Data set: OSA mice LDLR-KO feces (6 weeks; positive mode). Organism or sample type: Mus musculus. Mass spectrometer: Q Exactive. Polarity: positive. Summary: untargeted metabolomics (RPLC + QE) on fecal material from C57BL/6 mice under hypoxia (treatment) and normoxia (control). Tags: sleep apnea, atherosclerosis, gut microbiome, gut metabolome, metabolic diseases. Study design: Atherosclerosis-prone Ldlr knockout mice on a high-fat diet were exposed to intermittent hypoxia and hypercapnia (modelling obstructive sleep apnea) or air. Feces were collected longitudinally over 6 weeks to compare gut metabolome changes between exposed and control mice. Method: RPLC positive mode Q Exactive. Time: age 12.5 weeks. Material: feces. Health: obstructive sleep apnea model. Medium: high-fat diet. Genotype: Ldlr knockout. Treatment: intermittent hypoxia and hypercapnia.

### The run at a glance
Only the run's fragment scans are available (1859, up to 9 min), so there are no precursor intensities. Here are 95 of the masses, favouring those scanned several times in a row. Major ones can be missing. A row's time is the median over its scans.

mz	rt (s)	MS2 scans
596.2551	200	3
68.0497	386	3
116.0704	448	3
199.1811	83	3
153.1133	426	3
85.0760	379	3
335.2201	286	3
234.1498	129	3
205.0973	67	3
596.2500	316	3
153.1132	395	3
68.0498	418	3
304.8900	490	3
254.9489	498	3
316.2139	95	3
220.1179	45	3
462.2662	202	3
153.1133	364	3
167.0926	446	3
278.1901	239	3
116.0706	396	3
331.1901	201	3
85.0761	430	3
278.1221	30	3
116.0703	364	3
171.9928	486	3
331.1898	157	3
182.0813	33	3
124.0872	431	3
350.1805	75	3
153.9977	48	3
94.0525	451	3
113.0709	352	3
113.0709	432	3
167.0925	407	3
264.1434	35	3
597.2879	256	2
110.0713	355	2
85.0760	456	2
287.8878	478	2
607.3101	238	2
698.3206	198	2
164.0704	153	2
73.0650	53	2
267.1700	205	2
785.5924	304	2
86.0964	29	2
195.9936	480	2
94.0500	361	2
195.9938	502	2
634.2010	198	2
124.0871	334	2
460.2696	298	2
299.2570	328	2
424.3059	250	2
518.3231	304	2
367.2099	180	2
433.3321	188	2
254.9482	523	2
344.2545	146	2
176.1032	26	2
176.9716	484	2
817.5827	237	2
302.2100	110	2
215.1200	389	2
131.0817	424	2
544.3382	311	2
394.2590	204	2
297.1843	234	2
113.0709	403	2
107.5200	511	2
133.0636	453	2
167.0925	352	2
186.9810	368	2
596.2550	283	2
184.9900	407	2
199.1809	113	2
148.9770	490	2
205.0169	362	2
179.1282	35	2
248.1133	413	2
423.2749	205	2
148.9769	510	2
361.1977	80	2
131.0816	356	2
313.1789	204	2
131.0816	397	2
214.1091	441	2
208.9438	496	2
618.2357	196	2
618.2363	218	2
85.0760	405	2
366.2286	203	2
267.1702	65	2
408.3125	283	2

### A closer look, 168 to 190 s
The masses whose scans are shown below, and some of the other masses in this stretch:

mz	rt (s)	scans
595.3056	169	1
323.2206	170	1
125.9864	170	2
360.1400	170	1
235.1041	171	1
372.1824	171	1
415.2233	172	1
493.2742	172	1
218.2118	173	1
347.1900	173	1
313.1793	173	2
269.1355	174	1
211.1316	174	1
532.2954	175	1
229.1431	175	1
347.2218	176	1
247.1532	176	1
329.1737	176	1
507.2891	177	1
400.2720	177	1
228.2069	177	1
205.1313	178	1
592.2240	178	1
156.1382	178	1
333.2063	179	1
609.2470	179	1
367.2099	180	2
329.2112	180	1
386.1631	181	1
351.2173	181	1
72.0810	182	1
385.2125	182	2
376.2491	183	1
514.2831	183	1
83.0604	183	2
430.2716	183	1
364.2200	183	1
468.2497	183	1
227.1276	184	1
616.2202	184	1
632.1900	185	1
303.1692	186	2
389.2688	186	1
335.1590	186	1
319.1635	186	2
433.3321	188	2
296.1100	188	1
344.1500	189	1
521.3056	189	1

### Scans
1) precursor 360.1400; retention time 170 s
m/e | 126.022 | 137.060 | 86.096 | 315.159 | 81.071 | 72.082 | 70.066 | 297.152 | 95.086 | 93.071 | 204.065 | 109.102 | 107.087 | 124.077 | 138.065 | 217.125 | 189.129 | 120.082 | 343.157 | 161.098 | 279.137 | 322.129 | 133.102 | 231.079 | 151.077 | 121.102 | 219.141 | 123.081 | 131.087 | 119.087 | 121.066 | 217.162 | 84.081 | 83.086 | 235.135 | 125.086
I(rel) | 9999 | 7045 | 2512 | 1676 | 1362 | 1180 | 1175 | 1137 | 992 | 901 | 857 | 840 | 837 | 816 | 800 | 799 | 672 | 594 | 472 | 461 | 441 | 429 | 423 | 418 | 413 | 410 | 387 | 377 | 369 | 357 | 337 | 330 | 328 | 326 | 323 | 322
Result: By mass alone: 120.082 C8H10N+, 95.086 C7H11+, 93.071 C7H9+, 86.096 C5H12N+, 81.071 C6H9+, 72.082 C4H10N+, 70.066 C4H8N+.

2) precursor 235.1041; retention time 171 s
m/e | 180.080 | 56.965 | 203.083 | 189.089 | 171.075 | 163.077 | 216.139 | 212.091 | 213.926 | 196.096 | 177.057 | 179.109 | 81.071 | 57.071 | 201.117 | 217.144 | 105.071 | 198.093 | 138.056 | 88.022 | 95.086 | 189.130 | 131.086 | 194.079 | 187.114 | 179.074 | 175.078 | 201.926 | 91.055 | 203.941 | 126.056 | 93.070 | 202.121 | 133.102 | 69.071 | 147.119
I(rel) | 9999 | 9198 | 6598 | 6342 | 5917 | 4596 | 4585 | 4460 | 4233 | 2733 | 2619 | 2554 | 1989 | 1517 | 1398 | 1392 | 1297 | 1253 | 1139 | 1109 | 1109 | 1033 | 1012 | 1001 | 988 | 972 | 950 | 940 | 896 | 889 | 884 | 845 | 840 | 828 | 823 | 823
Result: Precursor loses H2S to 201.117. By mass alone: 105.071 C8H9+, 93.070 C7H9+, 81.071 C6H9+, 69.071 C5H9+.

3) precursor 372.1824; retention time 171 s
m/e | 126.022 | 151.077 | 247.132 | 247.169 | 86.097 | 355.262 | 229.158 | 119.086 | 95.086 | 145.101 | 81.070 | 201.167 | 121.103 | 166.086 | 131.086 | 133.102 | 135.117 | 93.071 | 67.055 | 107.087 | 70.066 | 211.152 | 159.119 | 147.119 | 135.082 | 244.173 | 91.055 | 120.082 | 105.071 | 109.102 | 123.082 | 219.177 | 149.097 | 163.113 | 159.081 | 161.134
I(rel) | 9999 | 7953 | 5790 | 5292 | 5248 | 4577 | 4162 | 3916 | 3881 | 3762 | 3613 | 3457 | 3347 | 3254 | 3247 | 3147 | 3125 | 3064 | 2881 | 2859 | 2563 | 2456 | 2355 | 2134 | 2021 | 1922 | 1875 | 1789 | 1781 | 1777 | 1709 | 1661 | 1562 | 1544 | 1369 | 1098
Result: Tentatively the lipid FA 16:4;O amide of taurine (C18H29NO5S, [M+H]+).
Peaks:
- 67.055 = C5H7+
- 70.066 = C4H8N+
- 81.070 = C6H9+
- 86.097 = C5H12N+
- 91.055 = C7H7+
- 95.086 = C7H11+
- 119.086 = C9H11+
- 126.022 = C2H8NO3S+
- 131.086 = C10H11+
- 133.102 = C10H13+
- 135.117 = C10H15+
- 145.101 = C11H13+
- 159.081 = C11H11O+
- 163.113 = C11H15O+
- 166.086 = C9H12NO2+
- 201.167 = C12H25S+
- 211.152 = C13H23S+
- 219.177 = C12H27OS+
- 229.158 = C16H21O+
- 244.173 = C13H26NOS+
- 247.132 = C15H19O3+
- 247.169 = C16H23O2+

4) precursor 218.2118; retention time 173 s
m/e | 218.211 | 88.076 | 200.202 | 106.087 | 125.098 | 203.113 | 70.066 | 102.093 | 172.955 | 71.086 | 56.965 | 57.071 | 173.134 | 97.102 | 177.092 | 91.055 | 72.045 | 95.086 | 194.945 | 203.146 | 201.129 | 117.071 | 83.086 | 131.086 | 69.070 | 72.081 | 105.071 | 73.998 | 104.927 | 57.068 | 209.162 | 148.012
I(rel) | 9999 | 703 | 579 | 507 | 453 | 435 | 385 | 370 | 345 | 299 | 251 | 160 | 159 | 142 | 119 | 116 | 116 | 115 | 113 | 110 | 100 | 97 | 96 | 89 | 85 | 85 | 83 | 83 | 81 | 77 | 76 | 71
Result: Ion formula C12H28NO2+; adduct and structure open.

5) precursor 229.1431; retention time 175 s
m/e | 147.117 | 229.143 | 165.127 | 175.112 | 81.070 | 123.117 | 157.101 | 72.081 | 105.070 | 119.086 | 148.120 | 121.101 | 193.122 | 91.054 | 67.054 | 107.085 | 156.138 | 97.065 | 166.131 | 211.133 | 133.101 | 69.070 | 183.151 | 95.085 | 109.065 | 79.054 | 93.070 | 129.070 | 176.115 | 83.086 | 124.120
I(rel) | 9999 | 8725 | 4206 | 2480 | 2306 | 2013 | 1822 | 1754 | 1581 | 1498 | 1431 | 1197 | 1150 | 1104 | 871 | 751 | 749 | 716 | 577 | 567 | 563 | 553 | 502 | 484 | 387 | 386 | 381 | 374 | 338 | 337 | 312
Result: Probably FA 12:2;O2, C12H20O4, as [M+H]+.
Peaks:
- 67.054 = C5H7+
- 69.070 = C5H9+
- 81.070 = C6H9+
- 91.054 = C7H7+
- 95.085 = C7H11+
- 97.065 = C6H9O+
- 105.070 = C8H9+
- 107.085 = C8H11+
- 119.086 = C9H11+
- 121.101 = C9H13+
- 123.117 = C9H15+
- 133.101 = C10H13+
- 147.117 = C11H15+
- 157.101 = C12H13+
- 165.127 = C11H17O+ (CH2O2 + H2O lost)
- 175.112 = C12H15O+ (3 H2O lost)
- 193.122 = C12H17O2+ (2 H2O lost)
- 211.133 = C12H19O3+ (H2O lost)
- 229.143 = precursor

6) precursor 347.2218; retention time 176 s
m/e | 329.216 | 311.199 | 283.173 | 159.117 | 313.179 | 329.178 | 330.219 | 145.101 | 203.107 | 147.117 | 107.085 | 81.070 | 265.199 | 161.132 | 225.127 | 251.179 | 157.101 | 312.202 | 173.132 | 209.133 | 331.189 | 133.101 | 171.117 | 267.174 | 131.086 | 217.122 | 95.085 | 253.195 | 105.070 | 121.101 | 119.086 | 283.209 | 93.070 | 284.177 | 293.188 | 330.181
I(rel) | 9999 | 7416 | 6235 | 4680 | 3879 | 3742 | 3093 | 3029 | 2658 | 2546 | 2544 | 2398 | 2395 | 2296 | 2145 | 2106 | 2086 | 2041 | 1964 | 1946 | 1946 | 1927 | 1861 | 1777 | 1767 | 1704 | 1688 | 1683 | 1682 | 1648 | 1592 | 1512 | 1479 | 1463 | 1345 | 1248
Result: Ion C21H31O4+, likely [M+H]+ of C21H30O4; structure open.
Peaks:
- 81.070 = C6H9+
- 93.070 = C7H9+
- 95.085 = C7H11+
- 105.070 = C8H9+
- 107.085 = C8H11+
- 119.086 = C9H11+
- 121.101 = C9H13+
- 131.086 = C10H11+
- 133.101 = C10H13+
- 145.101 = C11H13+
- 147.117 = C11H15+
- 157.101 = C12H13+
- 159.117 = C12H15+
- 161.132 = C12H17+
- 171.117 = C13H15+
- 173.132 = C13H17+
- 203.107 = C13H15O2+
- 217.122 = C14H17O2+
- 251.179 = C19H23+
- 253.195 = C19H25+ (C2H6O4 lost)
- 267.174 = C19H23O+
- 293.188 = C21H25O+ (3 H2O lost)
- 311.199 = C21H27O2+ (2 H2O lost)
- 313.179 = C20H25O3+
- 331.189 = C20H27O4+ (CH4 lost)

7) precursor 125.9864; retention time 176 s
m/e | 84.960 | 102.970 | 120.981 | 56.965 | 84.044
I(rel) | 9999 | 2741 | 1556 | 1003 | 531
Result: Likely calcium adduct ion: CaC3H4NO2+.

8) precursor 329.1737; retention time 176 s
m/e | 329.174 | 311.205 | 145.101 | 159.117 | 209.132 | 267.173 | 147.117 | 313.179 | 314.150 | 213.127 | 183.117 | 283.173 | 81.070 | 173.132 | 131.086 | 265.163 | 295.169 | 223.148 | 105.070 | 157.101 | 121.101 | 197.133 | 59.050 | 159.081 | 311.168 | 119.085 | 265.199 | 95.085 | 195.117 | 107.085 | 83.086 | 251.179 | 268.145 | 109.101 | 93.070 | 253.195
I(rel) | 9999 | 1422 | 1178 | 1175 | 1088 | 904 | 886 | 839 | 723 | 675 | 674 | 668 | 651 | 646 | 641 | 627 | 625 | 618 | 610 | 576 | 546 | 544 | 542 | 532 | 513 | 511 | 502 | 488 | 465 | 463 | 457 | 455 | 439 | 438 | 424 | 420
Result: Tentative composition C20H25O4+. This scan alone may not settle the call.
Ranked candidates for C20H24O4 [M+H]+:
- Crocetin, CC(C=CC=C(C)C(=O)O)=CC=CC=C(C)C=CC=C(C)C(=O)O: 19%
- none of these: 81%
Peaks:
- 59.050 = C3H7O+
- 81.070 = C6H9+
- 83.086 = C6H11+
- 93.070 = C7H9+
- 95.085 = C7H11+
- 105.070 = C8H9+
- 107.085 = C8H11+
- 109.101 = C8H13+
- 119.085 = C9H11+
- 121.101 = C9H13+
- 131.086 = C10H11+
- 145.101 = C11H13+
- 147.117 = C11H15+
- 157.101 = C12H13+
- 159.081 = C11H11O+
- 159.117 = C12H15+
- 173.132 = C13H17+
- 183.117 = C14H15+
- 195.117 = C15H15+
- 197.133 = C15H17+
- 209.132 = C16H17+
- 213.127 = C15H17O+
- 223.148 = C17H19+
- 251.179 = C19H23+ (CH2O4 lost)
- 267.173 = C19H23O+ (CH2O3 lost)
- 268.145 = C18H20O2+•
- 314.150 = C19H22O4+•
- 329.174 = precursor

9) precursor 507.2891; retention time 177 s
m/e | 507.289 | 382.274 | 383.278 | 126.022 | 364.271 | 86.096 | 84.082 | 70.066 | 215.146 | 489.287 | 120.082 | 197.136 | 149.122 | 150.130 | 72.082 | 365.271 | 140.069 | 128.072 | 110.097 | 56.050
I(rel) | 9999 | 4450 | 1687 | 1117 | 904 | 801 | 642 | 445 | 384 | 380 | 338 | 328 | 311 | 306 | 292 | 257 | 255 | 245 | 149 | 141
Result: By mass alone: 86.096 C5H12N+, 84.082 C5H10N+, 72.082 C4H10N+, 70.066 C4H8N+.

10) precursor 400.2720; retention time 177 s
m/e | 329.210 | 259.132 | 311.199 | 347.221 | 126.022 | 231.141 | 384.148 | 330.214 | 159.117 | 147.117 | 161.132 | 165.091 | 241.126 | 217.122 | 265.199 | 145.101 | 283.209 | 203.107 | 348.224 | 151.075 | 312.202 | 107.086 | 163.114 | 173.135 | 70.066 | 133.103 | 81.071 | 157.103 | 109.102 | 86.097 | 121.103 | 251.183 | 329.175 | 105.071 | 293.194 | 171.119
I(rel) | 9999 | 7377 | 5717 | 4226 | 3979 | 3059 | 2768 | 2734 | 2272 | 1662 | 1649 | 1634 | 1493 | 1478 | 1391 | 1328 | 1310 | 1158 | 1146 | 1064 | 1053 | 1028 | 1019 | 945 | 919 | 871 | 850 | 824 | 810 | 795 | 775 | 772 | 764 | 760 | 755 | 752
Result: By mass alone: 161.132 C12H17+, 159.117 C12H15+, 147.117 C11H15+, 145.101 C11H13+, 107.086 C8H11+, 86.097 C5H12N+, 81.071 C6H9+, 70.066 C4H8N+.

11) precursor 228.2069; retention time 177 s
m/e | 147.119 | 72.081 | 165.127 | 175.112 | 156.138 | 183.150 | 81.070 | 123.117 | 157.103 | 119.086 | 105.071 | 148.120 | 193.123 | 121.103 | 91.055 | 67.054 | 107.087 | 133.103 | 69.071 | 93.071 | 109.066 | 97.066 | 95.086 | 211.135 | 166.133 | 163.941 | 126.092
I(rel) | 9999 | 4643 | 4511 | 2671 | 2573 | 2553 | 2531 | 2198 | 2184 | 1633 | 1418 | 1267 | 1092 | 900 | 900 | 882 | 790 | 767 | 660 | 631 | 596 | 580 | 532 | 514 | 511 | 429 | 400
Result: Tentative composition C12H26N3O+. This spectrum alone may not be enough to confirm it.

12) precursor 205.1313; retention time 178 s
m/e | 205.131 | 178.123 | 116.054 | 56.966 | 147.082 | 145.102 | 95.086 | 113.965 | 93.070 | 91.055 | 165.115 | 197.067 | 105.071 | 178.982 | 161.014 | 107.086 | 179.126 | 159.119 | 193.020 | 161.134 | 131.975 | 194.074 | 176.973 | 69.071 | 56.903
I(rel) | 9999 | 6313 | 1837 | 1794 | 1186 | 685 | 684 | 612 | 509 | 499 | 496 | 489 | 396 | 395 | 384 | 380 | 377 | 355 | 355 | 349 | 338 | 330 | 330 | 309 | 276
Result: Tentative composition C10H18N2NaO+. This scan alone may not settle the call. Much of the strong signal is not assigned to this ion.

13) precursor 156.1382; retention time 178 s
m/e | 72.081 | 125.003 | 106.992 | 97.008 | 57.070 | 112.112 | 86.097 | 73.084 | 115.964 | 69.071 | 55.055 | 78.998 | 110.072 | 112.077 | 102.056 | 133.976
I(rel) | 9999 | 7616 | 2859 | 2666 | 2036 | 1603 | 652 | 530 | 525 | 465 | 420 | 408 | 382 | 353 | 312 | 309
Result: Ion C9H18NO+, likely [M+H]+ of C9H17NO; structure open.
Peaks:
- 55.055 = C4H7+
- 57.070 = C4H9+ (C5H9NO lost)
- 69.071 = C5H9+ (C4H9NO lost)
- 72.081 = C4H10N+ (C5H8O lost)
- 86.097 = C5H12N+ (C4H6O lost)
- 112.112 = C7H14N+ (C2H4O lost)

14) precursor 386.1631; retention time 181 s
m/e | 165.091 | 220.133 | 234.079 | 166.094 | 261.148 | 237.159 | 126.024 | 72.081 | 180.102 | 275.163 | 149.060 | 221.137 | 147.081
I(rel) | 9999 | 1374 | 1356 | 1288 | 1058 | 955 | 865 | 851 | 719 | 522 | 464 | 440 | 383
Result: [M+H]+ of C18H27NO6S; best candidate, uncertain: alpha-CEHC taurine, Cc1c(C)c2c(c(C)c1O)CCC(C)(CCC(=O)NCCS(=O)(=O)O)O2.
Ranked candidates for C18H27NO6S [M+H]+:
- alpha-CEHC taurine, Cc1c(C)c2c(c(C)c1O)CCC(C)(CCC(=O)NCCS(=O)(=O)O)O2: 65%
- none of these: 35%
Peaks:
- 72.081 = C4H10N+
- 149.060 = C9H9O2+
- 165.091 = C10H13O2+
- 180.102 = C10H14NO2+
- 220.133 = C13H18NO2+
- 234.079 = C9H16NO4S+
- 261.148 = C16H21O3+
- 275.163 = C17H23O3+

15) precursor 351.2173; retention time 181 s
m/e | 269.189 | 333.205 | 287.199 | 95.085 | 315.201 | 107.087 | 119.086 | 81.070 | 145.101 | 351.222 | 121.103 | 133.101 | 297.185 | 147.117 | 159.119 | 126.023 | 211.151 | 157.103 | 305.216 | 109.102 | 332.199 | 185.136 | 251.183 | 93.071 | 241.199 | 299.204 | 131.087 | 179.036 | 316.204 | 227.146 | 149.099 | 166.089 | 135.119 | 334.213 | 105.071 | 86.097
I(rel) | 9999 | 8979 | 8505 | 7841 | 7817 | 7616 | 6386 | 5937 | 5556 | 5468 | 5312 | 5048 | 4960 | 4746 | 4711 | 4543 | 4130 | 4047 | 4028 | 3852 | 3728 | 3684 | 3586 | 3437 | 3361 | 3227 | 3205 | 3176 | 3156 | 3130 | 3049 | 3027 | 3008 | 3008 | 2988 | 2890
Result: Precursor loses 3 H2O to 297.185. By mass alone: 147.117 C11H15+, 145.101 C11H13+, 133.101 C10H13+, 119.086 C9H11+, 95.085 C7H11+, 86.097 C5H12N+, 81.070 C6H9+.

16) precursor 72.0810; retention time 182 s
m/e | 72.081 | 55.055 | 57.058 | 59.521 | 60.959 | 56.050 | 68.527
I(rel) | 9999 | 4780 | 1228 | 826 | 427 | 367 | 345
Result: Tentative composition C4H10N+.
Peaks:
- 55.055 = C4H7+ (NH3 lost)
- 56.050 = C3H6N+ (CH4 lost)
- 72.081 = precursor

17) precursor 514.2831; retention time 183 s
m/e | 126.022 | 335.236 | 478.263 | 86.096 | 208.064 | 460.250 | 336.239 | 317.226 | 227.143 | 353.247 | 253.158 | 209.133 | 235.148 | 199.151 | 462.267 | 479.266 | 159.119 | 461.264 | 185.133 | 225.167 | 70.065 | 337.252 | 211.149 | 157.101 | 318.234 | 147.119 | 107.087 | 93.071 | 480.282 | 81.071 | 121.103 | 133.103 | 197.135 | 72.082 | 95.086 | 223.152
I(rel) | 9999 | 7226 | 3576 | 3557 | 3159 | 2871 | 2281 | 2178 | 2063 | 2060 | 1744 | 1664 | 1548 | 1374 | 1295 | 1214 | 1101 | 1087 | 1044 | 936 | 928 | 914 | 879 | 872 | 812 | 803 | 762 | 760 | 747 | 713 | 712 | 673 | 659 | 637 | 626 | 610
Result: [M+H]+ of C26H43NO7S; best candidate, uncertain: 7-oxo-taurodeoxycholate, CC(CCC(=O)NCCS(=O)(=O)O)C1CCC2C3C(=O)CC4CC(O)CCC4(C)C3CC(O)C12C. Likely class: Steroids and steroid derivatives.
Ranked candidates for C26H43NO7S [M+H]+:
- 7-oxo-taurodeoxycholate, CC(CCC(=O)NCCS(=O)(=O)O)C1CCC2C3C(=O)CC4CC(O)CCC4(C)C3CC(O)C12C: 53%
- none of these: 47%
Peaks:
- 70.065 = C4H8N+
- 72.082 = C4H10N+
- 81.071 = C6H9+
- 86.096 = C5H12N+
- 93.071 = C7H9+
- 95.086 = C7H11+
- 126.022 = C2H8NO3S+
- 157.101 = C12H13+
- 185.133 = C14H17+
- 197.135 = C12H21S+
- 199.151 = C12H23S+
- 208.064 = C7H14NO4S+
- 209.133 = C16H17+
- 211.149 = C16H19+
- 223.152 = C14H23S+
- 225.167 = C14H25S+
- 227.143 = C16H19O+
- 235.148 = C18H19+
- 253.158 = C18H21O+
- 317.226 = C24H29+
- 335.236 = C24H31O+
- 337.252 = C24H33O+
- 353.247 = C24H33O2+
- 460.250 = C26H38NO4S+ (3 H2O lost)
- 478.263 = C26H40NO5S+ (2 H2O lost)

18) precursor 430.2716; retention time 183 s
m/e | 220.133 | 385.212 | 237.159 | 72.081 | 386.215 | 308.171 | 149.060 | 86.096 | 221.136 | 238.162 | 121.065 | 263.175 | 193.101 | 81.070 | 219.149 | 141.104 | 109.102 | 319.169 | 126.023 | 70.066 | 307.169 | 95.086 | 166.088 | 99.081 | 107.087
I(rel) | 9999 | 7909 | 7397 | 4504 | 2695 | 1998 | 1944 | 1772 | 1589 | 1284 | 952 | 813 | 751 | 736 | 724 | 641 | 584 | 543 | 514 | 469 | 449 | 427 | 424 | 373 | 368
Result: By mass alone: 86.096 C5H12N+, 81.070 C6H9+, 72.081 C4H10N+.

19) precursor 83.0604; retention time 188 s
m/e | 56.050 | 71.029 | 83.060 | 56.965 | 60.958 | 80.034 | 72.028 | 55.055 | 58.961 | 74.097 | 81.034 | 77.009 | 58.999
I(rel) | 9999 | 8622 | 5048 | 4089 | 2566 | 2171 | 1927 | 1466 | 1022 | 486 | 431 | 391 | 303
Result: Ion formula C4H7N2+; adduct and structure open. This scan alone may not settle the call. Much of the strong signal is not assigned to this ion.

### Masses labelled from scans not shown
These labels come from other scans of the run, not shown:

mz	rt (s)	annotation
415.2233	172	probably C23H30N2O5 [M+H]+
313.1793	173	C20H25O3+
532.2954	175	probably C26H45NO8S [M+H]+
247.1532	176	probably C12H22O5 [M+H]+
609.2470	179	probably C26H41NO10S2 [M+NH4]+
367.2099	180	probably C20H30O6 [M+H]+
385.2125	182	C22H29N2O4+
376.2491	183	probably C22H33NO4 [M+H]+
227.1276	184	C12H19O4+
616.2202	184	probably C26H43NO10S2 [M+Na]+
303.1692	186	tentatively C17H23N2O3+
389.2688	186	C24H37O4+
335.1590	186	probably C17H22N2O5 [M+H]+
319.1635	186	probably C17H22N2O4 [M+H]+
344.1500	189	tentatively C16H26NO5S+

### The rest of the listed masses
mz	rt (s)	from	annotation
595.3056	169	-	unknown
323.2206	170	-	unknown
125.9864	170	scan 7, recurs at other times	probably a calcium adduct ion (perhaps background, or a peak's tail)
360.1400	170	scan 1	unknown
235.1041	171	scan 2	unknown
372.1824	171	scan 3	tentatively FA 16:4;O amide of taurine, C18H29NO5S [M+H]+
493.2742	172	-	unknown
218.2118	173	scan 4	probably C12H28NO2+
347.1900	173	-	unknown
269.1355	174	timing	probably [M+Na]+ of the molecule that gives 247.1532 (C12H22O5)
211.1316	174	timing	probably [M+H-H2O]+ of the molecule that gives 229.1431 (likely FA 12:2;O2)
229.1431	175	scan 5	likely FA 12:2;O2, C12H20O4 [M+H]+
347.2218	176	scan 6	probably C21H30O4 [M+H]+
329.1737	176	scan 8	tentatively C20H25O4+
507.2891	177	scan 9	unknown
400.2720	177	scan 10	unknown
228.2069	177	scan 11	tentatively C12H26N3O+
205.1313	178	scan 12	tentatively C10H18N2NaO+ (the spectrum may be mixed)
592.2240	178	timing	probably [M+H]+ of the molecule that gives 609.2470 (C26H41NO10S2)
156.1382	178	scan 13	probably C9H17NO [M+H]+
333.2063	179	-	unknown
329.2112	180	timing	probably [M+H-H2O]+ of the molecule that gives 347.2218 (C21H30O4)
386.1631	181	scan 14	tentatively alpha-CEHC taurine, C18H27NO6S [M+H]+
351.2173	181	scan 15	unknown
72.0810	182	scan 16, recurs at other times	tentatively C4H10N+ (perhaps background, or a peak's tail)
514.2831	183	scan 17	tentatively 7-oxo-taurodeoxycholate, C26H43NO7S [M+H]+
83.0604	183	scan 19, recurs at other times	probably C4H7N2+ (the spectrum may be mixed) (perhaps background, or a peak's tail)
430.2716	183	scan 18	unknown
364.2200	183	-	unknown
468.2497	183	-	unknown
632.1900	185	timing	probably [M+K]+ of the molecule that gives 616.2202 (C26H43NO10S2)
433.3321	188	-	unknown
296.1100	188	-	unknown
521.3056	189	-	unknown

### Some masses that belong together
- At 175 s, 2 masses probably come from one molecule, likely FA 12:2;O2 (C12H20O4): 229.1431 [M+H]+ and 211.1316 [M+H-H2O]+.
- At 176 s, 2 masses probably come from one molecule, C21H30O4: 347.2218 [M+H]+ and 329.2112 [M+H-H2O]+.
- At 176 s, 2 masses probably come from one molecule, C12H22O5: 247.1532 [M+H]+ and 269.1355 [M+Na]+.
- At 179 s, 2 masses probably come from one molecule, C26H41NO10S2: 609.2470 [M+NH4]+ and 592.2240 [M+H]+.
- At 184 s, 2 masses probably come from one molecule, C26H43NO10S2: 616.2202 [M+Na]+ and 632.1900 [M+K]+.